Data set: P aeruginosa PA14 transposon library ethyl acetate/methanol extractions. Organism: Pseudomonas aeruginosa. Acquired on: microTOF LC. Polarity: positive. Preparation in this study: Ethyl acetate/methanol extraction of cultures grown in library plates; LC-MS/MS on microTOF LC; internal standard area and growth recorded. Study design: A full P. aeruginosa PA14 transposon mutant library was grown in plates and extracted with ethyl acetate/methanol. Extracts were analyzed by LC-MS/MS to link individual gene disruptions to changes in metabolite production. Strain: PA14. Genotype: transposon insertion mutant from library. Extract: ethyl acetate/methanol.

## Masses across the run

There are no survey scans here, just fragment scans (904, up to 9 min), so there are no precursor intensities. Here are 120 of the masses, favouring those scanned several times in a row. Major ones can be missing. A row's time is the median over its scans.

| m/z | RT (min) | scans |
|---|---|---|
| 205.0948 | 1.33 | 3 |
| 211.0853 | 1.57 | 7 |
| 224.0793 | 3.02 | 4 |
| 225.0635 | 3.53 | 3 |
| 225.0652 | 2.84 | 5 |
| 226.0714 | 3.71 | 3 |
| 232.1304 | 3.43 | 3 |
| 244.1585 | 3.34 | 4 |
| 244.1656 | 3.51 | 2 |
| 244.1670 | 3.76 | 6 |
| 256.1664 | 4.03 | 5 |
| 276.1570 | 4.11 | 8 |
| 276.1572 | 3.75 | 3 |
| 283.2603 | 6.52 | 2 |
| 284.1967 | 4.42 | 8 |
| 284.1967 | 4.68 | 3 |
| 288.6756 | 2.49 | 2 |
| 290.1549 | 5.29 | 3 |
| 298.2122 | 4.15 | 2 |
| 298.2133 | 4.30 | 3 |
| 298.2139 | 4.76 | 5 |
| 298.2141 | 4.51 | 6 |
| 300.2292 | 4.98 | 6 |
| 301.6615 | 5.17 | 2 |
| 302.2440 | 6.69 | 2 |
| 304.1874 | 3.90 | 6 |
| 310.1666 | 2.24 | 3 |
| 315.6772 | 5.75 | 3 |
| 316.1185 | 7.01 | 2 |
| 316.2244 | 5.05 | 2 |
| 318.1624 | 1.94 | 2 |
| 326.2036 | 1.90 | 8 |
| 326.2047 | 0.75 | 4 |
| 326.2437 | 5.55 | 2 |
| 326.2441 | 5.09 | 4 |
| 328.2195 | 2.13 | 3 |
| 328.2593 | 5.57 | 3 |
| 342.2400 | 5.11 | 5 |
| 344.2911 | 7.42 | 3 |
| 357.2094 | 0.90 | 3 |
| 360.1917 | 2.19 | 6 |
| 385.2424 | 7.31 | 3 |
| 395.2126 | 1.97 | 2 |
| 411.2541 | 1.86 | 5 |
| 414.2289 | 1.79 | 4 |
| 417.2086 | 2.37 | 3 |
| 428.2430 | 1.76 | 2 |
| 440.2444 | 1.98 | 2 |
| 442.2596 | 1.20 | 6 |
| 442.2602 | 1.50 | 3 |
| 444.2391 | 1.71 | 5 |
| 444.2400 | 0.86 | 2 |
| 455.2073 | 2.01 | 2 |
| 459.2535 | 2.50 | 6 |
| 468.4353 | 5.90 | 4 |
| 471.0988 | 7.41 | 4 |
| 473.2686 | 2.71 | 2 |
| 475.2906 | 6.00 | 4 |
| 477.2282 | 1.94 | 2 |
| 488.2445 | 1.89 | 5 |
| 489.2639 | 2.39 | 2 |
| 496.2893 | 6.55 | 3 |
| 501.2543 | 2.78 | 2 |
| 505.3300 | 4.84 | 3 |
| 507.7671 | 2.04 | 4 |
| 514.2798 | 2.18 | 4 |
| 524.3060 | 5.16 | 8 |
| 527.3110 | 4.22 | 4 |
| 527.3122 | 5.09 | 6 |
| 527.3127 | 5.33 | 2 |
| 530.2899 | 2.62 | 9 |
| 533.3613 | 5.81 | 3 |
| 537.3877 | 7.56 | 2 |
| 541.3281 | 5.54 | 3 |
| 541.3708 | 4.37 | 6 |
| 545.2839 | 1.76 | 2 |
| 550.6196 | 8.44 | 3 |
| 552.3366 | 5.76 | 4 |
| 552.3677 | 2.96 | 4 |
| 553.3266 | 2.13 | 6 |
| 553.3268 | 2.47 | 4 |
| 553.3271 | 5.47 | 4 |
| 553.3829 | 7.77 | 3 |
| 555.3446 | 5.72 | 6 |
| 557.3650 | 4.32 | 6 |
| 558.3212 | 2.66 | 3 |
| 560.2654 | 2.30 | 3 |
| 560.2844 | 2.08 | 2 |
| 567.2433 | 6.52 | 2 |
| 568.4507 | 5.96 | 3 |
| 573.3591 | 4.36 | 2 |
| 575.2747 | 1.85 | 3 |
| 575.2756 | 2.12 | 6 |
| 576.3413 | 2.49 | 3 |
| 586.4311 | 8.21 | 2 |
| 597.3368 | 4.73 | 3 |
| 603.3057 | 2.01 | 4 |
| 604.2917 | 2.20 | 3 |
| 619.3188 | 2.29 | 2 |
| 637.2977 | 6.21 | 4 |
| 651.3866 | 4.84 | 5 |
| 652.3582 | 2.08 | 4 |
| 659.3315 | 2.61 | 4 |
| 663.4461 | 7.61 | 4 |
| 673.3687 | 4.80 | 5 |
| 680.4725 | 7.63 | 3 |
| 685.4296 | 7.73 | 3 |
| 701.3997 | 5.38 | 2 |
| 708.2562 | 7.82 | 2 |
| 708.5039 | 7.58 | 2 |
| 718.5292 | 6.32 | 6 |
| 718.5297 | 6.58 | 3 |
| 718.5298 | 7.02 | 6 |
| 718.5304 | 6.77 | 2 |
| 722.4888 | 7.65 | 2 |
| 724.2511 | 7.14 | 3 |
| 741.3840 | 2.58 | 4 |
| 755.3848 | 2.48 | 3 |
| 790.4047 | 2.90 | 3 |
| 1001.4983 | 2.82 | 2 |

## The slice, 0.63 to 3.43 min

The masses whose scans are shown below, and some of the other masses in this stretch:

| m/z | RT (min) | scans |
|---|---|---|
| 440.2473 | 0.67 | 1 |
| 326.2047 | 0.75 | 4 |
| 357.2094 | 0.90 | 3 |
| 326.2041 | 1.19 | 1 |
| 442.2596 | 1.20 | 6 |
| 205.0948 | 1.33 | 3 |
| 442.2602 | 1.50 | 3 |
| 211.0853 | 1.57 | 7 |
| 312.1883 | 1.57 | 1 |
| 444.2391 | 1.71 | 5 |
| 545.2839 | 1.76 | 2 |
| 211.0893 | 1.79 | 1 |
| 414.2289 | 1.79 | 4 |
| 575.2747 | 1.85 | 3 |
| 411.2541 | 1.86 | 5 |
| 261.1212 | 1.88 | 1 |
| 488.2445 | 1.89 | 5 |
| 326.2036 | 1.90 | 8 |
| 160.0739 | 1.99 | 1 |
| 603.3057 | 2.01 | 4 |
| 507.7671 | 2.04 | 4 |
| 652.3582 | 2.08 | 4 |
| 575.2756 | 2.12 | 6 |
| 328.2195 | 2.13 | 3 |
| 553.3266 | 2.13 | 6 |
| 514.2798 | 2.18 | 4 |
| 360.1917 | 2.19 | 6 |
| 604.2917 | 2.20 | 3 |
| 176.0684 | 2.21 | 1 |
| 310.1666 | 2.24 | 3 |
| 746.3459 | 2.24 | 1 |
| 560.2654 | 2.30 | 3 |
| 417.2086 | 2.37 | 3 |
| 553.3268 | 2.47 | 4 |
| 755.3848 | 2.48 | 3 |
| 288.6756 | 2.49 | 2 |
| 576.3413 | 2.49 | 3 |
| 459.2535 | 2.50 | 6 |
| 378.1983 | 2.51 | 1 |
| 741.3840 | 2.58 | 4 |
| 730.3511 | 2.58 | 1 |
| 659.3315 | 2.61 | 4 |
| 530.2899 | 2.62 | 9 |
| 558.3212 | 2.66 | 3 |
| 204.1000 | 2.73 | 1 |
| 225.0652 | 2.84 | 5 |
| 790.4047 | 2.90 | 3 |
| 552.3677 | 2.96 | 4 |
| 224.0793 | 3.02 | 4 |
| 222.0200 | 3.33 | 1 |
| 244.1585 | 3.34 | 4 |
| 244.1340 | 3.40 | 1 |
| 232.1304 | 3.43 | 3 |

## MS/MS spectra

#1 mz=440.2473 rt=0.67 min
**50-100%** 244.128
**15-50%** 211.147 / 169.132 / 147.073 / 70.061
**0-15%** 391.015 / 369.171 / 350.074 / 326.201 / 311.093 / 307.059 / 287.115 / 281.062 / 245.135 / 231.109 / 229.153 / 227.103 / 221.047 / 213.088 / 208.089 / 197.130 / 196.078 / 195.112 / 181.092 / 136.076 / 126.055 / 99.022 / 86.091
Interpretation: C20H34N5O6+; most likely C20H33N5O6 as [M+H]+. No structure assigned. This scan alone may not settle the call.
Peaks:
  231.109 C8H15N4O4+
  229.153 C11H21N2O3+
  227.103 C10H15N2O4+
  213.088 C9H13N2O4+
  211.147 C16H19+
  197.130 C10H17N2O2+
  196.078 C13H10NO+
  195.112 C10H15N2O2+
  181.092 C4H13N4O4+
  169.132 C9H17N2O+
  136.076 C8H10NO+
  126.055 C6H8NO2+
Chance of each structure for C20H33N5O6 [M+H]+:
  CC(C)C(NC(=O)C1CCCN1)C(=O)N1CCCC1C(=O)NC(CCC(N)=O)C(=O)O (in silico) (0.19)
  other (0.81)

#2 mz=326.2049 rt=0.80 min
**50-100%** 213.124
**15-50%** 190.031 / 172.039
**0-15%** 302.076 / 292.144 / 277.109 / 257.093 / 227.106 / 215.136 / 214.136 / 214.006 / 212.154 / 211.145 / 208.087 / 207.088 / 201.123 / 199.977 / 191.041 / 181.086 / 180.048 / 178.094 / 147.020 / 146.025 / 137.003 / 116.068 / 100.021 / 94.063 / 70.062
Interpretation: Tentative composition C16H28N3O4+.
Peaks:
  213.124 C10H17N2O3+
  211.145 C11H19N2O2+
  201.123 C9H17N2O3+
  181.086 C10H13O3+
  172.039 C10H6NO2+
Chance of each structure for C16H27N3O4 [M+H]+:
  Ile-Pro-Pro, CCC(C)C(N)C(=O)N1CCCC1C(=O)N1CCCC1C(=O)O (0.38)
  Leu-Pro-Pro, CC(C)CC(N)C(=O)N1CCCC1C(=O)N1CCCC1C(=O)O (0.12)
  other (0.50)

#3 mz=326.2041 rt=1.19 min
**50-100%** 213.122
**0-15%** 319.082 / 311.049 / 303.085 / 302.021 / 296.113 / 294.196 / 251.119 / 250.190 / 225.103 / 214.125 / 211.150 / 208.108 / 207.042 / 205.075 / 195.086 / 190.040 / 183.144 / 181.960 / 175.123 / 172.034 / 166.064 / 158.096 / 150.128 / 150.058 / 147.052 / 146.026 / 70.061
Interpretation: Tentative composition C16H28N3O4+.
Peaks:
  250.190 C14H24N3O+ loss of C2H4O3
  213.122 C10H17N2O3+
  208.108 C10H14N3O2+
  175.123 C11H15N2+
  172.034 C5H6N3O4+
  166.064 C12H8N+
  158.096 C11H12N+
  150.128 C10H16N+
Chance of each structure for C16H27N3O4 [M+H]+:
  Ile-Pro-Pro, CCC(C)C(N)C(=O)N1CCCC1C(=O)N1CCCC1C(=O)O (0.38)
  Leu-Pro-Pro, CC(C)CC(N)C(=O)N1CCCC1C(=O)N1CCCC1C(=O)O (0.12)
  other (0.50)

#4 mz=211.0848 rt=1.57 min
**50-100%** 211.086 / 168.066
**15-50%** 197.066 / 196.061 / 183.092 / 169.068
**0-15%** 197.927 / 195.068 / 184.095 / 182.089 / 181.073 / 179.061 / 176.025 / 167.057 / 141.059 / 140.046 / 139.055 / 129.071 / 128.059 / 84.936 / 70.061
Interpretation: Tentative composition C13H11N2O+. Likely class: Diazanaphthalenes.
Peaks:
  211.086 precursor
  183.092 C12H11N2+ loss of CO
  179.061 C12H7N2+ loss of CH4O
Chance of each structure for C13H10N2O [M+H]+:
  Pyocyanin, C[n+]1c2ccccc2nc2c([O-])cccc21 (0.29)
  other (0.71)

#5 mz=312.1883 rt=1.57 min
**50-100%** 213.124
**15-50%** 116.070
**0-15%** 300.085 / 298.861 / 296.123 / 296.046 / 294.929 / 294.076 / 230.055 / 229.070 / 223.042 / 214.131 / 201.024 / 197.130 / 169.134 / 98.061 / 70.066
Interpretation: [M+H]+ of C15H25N3O4: Val-pro-pro, CC(C)C(N)C(=O)N1CCCC1C(=O)N1CCCC1C(=O)O, or an isomer much like it. Likely class: Polypeptides.
Peaks:
  213.124 C10H17N2O3+ loss of C5H9NO
  197.130 C10H17N2O2+
  169.134 C9H17N2O+
  116.070 C5H10NO2+
  98.061 C5H8NO+
  70.066 C4H8N+

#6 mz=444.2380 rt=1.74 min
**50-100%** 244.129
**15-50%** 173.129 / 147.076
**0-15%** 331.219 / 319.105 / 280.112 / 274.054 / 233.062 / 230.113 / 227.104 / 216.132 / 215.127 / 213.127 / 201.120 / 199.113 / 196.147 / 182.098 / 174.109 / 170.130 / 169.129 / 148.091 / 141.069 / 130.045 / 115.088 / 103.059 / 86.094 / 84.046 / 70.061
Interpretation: Tentative composition C20H34N3O8+.
Peaks:
  331.219 C16H31N2O5+
  280.112 C9H18N3O7+
  274.054 C10H12NO8+
  244.129 C10H18N3O4+
  233.062 C16H9O2+
  230.113 C9H16N3O4+
  227.104 C10H15N2O4+
  216.132 C9H18N3O3+
  215.127 C11H19O4+
  213.127 C15H17O+
  199.113 C14H15O+
  182.098 C13H12N+
  173.129 C8H17N2O2+
  147.076 C5H11N2O3+
  141.069 C11H9+
  115.088 C5H11N2O+
  84.046 C4H6NO+
Chance of each structure for C20H33N3O8 [M+H]+:
  CC(C)(C)OC(=O)NCCCCC(NC(=O)OC(C)(C)C)C(=O)ON1C(=O)CCC1=O (0.48)
  other (0.52)

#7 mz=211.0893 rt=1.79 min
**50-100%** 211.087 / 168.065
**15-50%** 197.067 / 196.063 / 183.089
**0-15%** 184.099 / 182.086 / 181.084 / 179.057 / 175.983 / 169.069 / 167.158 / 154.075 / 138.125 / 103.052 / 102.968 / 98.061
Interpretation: Tentative composition C13H11N2O+. This scan alone may not settle the call. Some main peaks are unassigned, so the spectrum may be mixed.

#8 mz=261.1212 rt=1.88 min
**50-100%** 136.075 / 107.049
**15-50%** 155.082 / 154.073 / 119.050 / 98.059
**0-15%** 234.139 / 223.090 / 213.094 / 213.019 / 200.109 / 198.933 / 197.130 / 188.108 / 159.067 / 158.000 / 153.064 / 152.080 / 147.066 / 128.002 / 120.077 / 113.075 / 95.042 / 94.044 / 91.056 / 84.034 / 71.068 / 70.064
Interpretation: [M+H]+ of C14H16N2O3; probably cyclo(tyrosyl-prolyl), O=C1NC(Cc2ccc(O)cc2)C(=O)N2CCCC12 or a near isomer. Likely class: Carboxylic acids and derivatives.
Peaks:
  200.109 C13H14NO+ loss of CH3NO2
  188.108 C12H14NO+ loss of C2H3NO2
  155.082 C7H11N2O2+
  136.075 C8H10NO+
  119.050 C8H7O+
  107.049 C7H7O+
  98.059 C5H8NO+
  91.056 C7H7+
  70.064 C4H8N+

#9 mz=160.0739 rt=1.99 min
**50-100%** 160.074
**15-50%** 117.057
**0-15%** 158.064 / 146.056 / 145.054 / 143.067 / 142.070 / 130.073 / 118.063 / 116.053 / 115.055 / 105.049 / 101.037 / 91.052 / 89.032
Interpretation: Tentative composition C8H11NNaO+. This scan alone may not settle the call.

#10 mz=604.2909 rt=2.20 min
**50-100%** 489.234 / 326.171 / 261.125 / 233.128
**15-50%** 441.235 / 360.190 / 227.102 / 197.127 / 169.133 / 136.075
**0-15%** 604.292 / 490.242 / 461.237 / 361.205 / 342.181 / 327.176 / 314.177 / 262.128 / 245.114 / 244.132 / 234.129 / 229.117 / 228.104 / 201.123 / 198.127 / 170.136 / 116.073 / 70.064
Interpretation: [M+H]+ of C29H41N5O9; probably beta-casochemotide-1, CC(C)C(NC(=O)C1CCCN1C(=O)C(N)Cc1ccc(O)cc1)C(=O)NC(CCC(=O)O)C(=O)N1CCCC1C(=O)O or a near isomer. Likely class: Polypeptides.
Peaks:
  604.292 precursor
  489.234 C24H33N4O7+
  461.237 C23H33N4O6+
  314.177 C19H24NO3+
  245.114 C10H17N2O5+
  233.128 C13H17N2O2+
  227.102 C10H15N2O4+
  201.123 C9H17N2O3+
  198.127 C14H16N+
  197.127 C10H17N2O2+
  169.133 C9H17N2O+
  136.075 C8H10NO+
  70.064 C4H8N+

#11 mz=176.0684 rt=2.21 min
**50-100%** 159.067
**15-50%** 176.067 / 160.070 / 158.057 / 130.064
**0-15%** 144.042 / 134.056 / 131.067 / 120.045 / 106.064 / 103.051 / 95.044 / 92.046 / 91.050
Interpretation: C10H10NO2+; most likely C10H9NO2 as [M+H]+. No structure assigned.
Peaks:
  130.064 C9H8N+ loss of CH2O2
  120.045 C7H6NO+ loss of C3H4O
Chance of each structure for C10H9NO2 [M+H]+:
  Cc1cc(O)c2ccccc2[n+]1[O-] (in silico) (0.13)
  other (0.87)

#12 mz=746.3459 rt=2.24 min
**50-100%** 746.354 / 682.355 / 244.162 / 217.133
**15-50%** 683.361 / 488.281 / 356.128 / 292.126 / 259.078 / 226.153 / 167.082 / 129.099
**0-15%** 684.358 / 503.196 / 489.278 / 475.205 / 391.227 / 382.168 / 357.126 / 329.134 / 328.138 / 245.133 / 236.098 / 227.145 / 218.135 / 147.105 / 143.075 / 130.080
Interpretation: C35H52N7O9S+; most likely C35H51N7O9S as [M+H]+. No structure assigned. Likely class: Polypeptides.
Peaks:
  746.354 precursor
  217.133 C13H17N2O+
  167.082 C8H11N2O2+
Chance of each structure for C35H51N7O9S [M+H]+:
  CS(=O)CCC(NC(=O)C1CCC(=O)N1)C(=O)N1CCCC1C(=O)NC(Cc1ccccc1)C(=O)N1CCCC1C(=O)NC(CCCCN)C(=O)O (in silico) (0.19)
  other (0.81)

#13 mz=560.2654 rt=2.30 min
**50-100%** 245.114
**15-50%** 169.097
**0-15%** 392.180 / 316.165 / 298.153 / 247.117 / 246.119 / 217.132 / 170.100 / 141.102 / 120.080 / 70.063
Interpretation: [M+H]+ of C27H37N5O8; probably CC(N)C(=O)N1CCCC1C(=O)NC(Cc1ccccc1)C(=O)N1CCCC1C(=O)NC(CCC(=O)O)C(=O)O or a near isomer. Likely class: Polypeptides.
Peaks:
  245.114 C10H17N2O5+
  217.132 C13H17N2O+
  169.097 C8H13N2O2+
  141.102 C7H13N2O+
  120.080 C8H10N+

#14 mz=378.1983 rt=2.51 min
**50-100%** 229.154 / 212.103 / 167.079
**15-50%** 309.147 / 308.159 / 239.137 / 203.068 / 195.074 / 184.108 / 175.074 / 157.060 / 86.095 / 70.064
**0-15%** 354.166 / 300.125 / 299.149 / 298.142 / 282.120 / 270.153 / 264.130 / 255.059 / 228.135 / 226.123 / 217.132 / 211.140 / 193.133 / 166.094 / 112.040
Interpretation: Likely magnesium adduct ion: MgC18H30N2O5+.

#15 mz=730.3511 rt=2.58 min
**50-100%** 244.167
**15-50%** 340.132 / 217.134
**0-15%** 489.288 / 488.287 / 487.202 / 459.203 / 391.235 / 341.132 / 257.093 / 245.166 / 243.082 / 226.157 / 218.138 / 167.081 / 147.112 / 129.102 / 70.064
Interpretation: C35H52N7O8S+; most likely C35H51N7O8S as [M+H]+. No structure assigned. Likely class: Polypeptides.
Peaks:
  217.134 C13H17N2O+
  147.112 C6H15N2O2+
  129.102 C6H13N2O+
Chance of each structure for C35H51N7O8S [M+H]+:
  CSCCC(NC(=O)C1CCC(=O)N1)C(=O)N1CCCC1C(=O)NC(Cc1ccccc1)C(=O)N1CCCC1C(=O)NC(CCCCN)C(=O)O (in silico) (0.22)
  other (0.78)

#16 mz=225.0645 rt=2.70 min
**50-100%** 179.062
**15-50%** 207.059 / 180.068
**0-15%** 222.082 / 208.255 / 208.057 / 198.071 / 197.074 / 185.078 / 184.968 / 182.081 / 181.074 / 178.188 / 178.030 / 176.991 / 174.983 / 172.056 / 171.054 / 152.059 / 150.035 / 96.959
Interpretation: [M+H]+ of C13H8N2O2, probably phenazine-1-carboxylic acid, O=C(O)c1cccc2nc3ccccc3nc12. Likely class: Diazanaphthalenes. This scan alone may not settle the call.
Peaks:
  179.062 C12H7N2+ loss of CH2O2
  171.054 C10H7N2O+ loss of C3H2O
Chance of each structure for C13H8N2O2 [M+H]+:
  phenazine-1-carboxylic acid, O=C(O)c1cccc2nc3ccccc3nc12 (0.87)
  other (0.13)

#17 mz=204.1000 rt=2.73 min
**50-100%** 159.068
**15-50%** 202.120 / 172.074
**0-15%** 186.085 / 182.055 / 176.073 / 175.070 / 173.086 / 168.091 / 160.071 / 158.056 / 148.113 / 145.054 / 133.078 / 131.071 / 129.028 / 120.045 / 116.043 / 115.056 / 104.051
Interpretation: Tentative composition C12H14NO2+.
Peaks:
  172.074 C11H10NO+ loss of CH4O
  148.113 C10H14N+ loss of C2O2
  120.045 C7H6NO+ loss of C5H8O
Chance of each structure for C12H13NO2 [M+H]+:
  1-hydroxy-2-propylquinolin-4-one, CCCc1cc(=O)c2ccccc2n1O (0.46)
  other (0.54)

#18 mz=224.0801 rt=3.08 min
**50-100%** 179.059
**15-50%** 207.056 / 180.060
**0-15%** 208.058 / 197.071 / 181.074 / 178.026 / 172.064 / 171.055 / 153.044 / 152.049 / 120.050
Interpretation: C13H9N3O, seen as [M+H]+; assigned to phenazine-1-carboxamide, NC(=O)c1cccc2nc3ccccc3nc12. Likely class: Diazanaphthalenes.
Peaks:
  207.056 C13H7N2O+ loss of NH3
  197.071 C12H9N2O+ loss of HCN
  181.074 C12H9N2+ loss of HNCO
  179.059 C12H7N2+ loss of CH3NO
  152.049 C11H6N+ loss of C2H4N2O
Chance of each structure for C13H9N3O [M+H]+:
  phenazine-1-carboxamide, NC(=O)c1cccc2nc3ccccc3nc12 (0.93)
  other (0.07)

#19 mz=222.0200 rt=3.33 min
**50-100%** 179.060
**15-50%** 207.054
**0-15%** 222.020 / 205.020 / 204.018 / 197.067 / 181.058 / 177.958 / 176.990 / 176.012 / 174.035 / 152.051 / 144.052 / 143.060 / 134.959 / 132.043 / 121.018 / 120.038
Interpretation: Likely metal adduct ion. This scan alone may not settle the call.

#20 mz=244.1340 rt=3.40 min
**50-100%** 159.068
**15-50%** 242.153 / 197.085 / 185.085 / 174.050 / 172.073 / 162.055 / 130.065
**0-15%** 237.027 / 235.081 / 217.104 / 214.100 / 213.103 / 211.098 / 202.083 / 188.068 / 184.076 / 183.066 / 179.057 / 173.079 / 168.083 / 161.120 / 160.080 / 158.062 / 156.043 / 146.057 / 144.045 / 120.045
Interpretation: Ion formula C15H18NO2+; adduct and structure open.
Peaks:
  184.076 C12H10NO+ loss of C3H8O
  162.055 C9H8NO2+ loss of C6H10
  156.043 C10H6NO+ loss of C5H12O
  144.045 C9H6NO+
  130.065 C9H8N+
  120.045 C7H6NO+

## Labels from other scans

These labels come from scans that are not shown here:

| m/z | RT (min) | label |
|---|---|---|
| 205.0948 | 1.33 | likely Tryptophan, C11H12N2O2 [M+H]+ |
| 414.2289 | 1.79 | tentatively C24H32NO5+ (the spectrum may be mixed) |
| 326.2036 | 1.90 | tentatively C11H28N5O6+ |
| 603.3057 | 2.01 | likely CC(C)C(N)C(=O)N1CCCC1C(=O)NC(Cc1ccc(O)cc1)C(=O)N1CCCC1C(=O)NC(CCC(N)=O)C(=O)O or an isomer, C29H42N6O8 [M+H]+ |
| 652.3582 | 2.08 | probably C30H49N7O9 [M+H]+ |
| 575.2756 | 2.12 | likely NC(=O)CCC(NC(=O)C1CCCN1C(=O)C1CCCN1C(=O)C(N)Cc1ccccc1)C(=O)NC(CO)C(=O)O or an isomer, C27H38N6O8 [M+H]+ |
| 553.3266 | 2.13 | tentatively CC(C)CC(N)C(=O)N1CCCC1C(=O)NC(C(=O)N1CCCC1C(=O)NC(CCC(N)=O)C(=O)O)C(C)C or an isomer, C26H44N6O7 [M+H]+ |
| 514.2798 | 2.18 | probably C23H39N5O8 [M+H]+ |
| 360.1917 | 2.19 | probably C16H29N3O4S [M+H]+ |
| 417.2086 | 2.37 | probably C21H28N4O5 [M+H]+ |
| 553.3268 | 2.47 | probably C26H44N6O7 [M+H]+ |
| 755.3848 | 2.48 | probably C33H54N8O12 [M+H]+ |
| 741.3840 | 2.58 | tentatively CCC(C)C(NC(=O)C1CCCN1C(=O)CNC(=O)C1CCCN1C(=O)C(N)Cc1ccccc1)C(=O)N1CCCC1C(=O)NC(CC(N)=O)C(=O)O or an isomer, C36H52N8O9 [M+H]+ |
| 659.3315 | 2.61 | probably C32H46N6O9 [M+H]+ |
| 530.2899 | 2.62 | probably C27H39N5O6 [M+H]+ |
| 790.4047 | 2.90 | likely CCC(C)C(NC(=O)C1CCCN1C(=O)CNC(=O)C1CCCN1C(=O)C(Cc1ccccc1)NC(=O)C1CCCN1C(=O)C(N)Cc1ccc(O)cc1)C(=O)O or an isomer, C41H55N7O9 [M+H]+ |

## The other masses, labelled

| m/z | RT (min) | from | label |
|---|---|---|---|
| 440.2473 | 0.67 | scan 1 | probably C20H33N5O6 [M+H]+ |
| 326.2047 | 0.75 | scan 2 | tentatively C16H28N3O4+ |
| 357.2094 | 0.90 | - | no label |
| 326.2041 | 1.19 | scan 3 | tentatively C16H28N3O4+ |
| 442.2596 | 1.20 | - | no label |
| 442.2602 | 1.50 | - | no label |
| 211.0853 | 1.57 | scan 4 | tentatively C13H11N2O+ |
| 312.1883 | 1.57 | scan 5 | Val-pro-pro or an isomer, C15H25N3O4 [M+H]+ |
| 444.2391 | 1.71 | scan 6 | tentatively C20H34N3O8+ |
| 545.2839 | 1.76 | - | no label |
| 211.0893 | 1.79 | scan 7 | tentatively C13H11N2O+ (the spectrum may be mixed) |
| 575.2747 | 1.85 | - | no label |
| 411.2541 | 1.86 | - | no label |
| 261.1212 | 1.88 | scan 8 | likely cyclo(tyrosyl-prolyl) or an isomer, C14H16N2O3 [M+H]+ |
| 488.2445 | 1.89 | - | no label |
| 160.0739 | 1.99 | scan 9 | tentatively C8H11NNaO+ |
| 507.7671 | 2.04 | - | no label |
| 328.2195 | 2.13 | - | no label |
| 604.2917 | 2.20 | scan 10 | likely beta-casochemotide-1 or an isomer, C29H41N5O9 [M+H]+ |
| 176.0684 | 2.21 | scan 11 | probably C10H9NO2 [M+H]+ |
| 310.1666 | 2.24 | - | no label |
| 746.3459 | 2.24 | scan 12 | probably C35H51N7O9S [M+H]+ |
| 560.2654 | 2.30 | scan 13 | likely CC(N)C(=O)N1CCCC1C(=O)NC(Cc1ccccc1)C(=O)N1CCCC1C(=O)NC(CCC(=O)O)C(=O)O or an isomer, C27H37N5O8 [M+H]+ |
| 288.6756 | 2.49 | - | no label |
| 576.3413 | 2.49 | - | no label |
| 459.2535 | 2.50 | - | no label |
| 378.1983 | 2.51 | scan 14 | probably a magnesium adduct ion |
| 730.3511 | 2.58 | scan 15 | probably C35H51N7O8S [M+H]+ |
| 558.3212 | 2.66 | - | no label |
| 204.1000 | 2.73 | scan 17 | tentatively C12H14NO2+ |
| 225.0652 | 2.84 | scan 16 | likely phenazine-1-carboxylic acid, C13H8N2O2 [M+H]+ |
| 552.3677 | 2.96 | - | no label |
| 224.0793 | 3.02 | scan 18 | phenazine-1-carboxamide, C13H9N3O [M+H]+ |
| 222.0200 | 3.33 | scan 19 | probably a metal adduct ion |
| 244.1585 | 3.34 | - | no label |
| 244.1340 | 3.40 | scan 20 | C15H18NO2+ |
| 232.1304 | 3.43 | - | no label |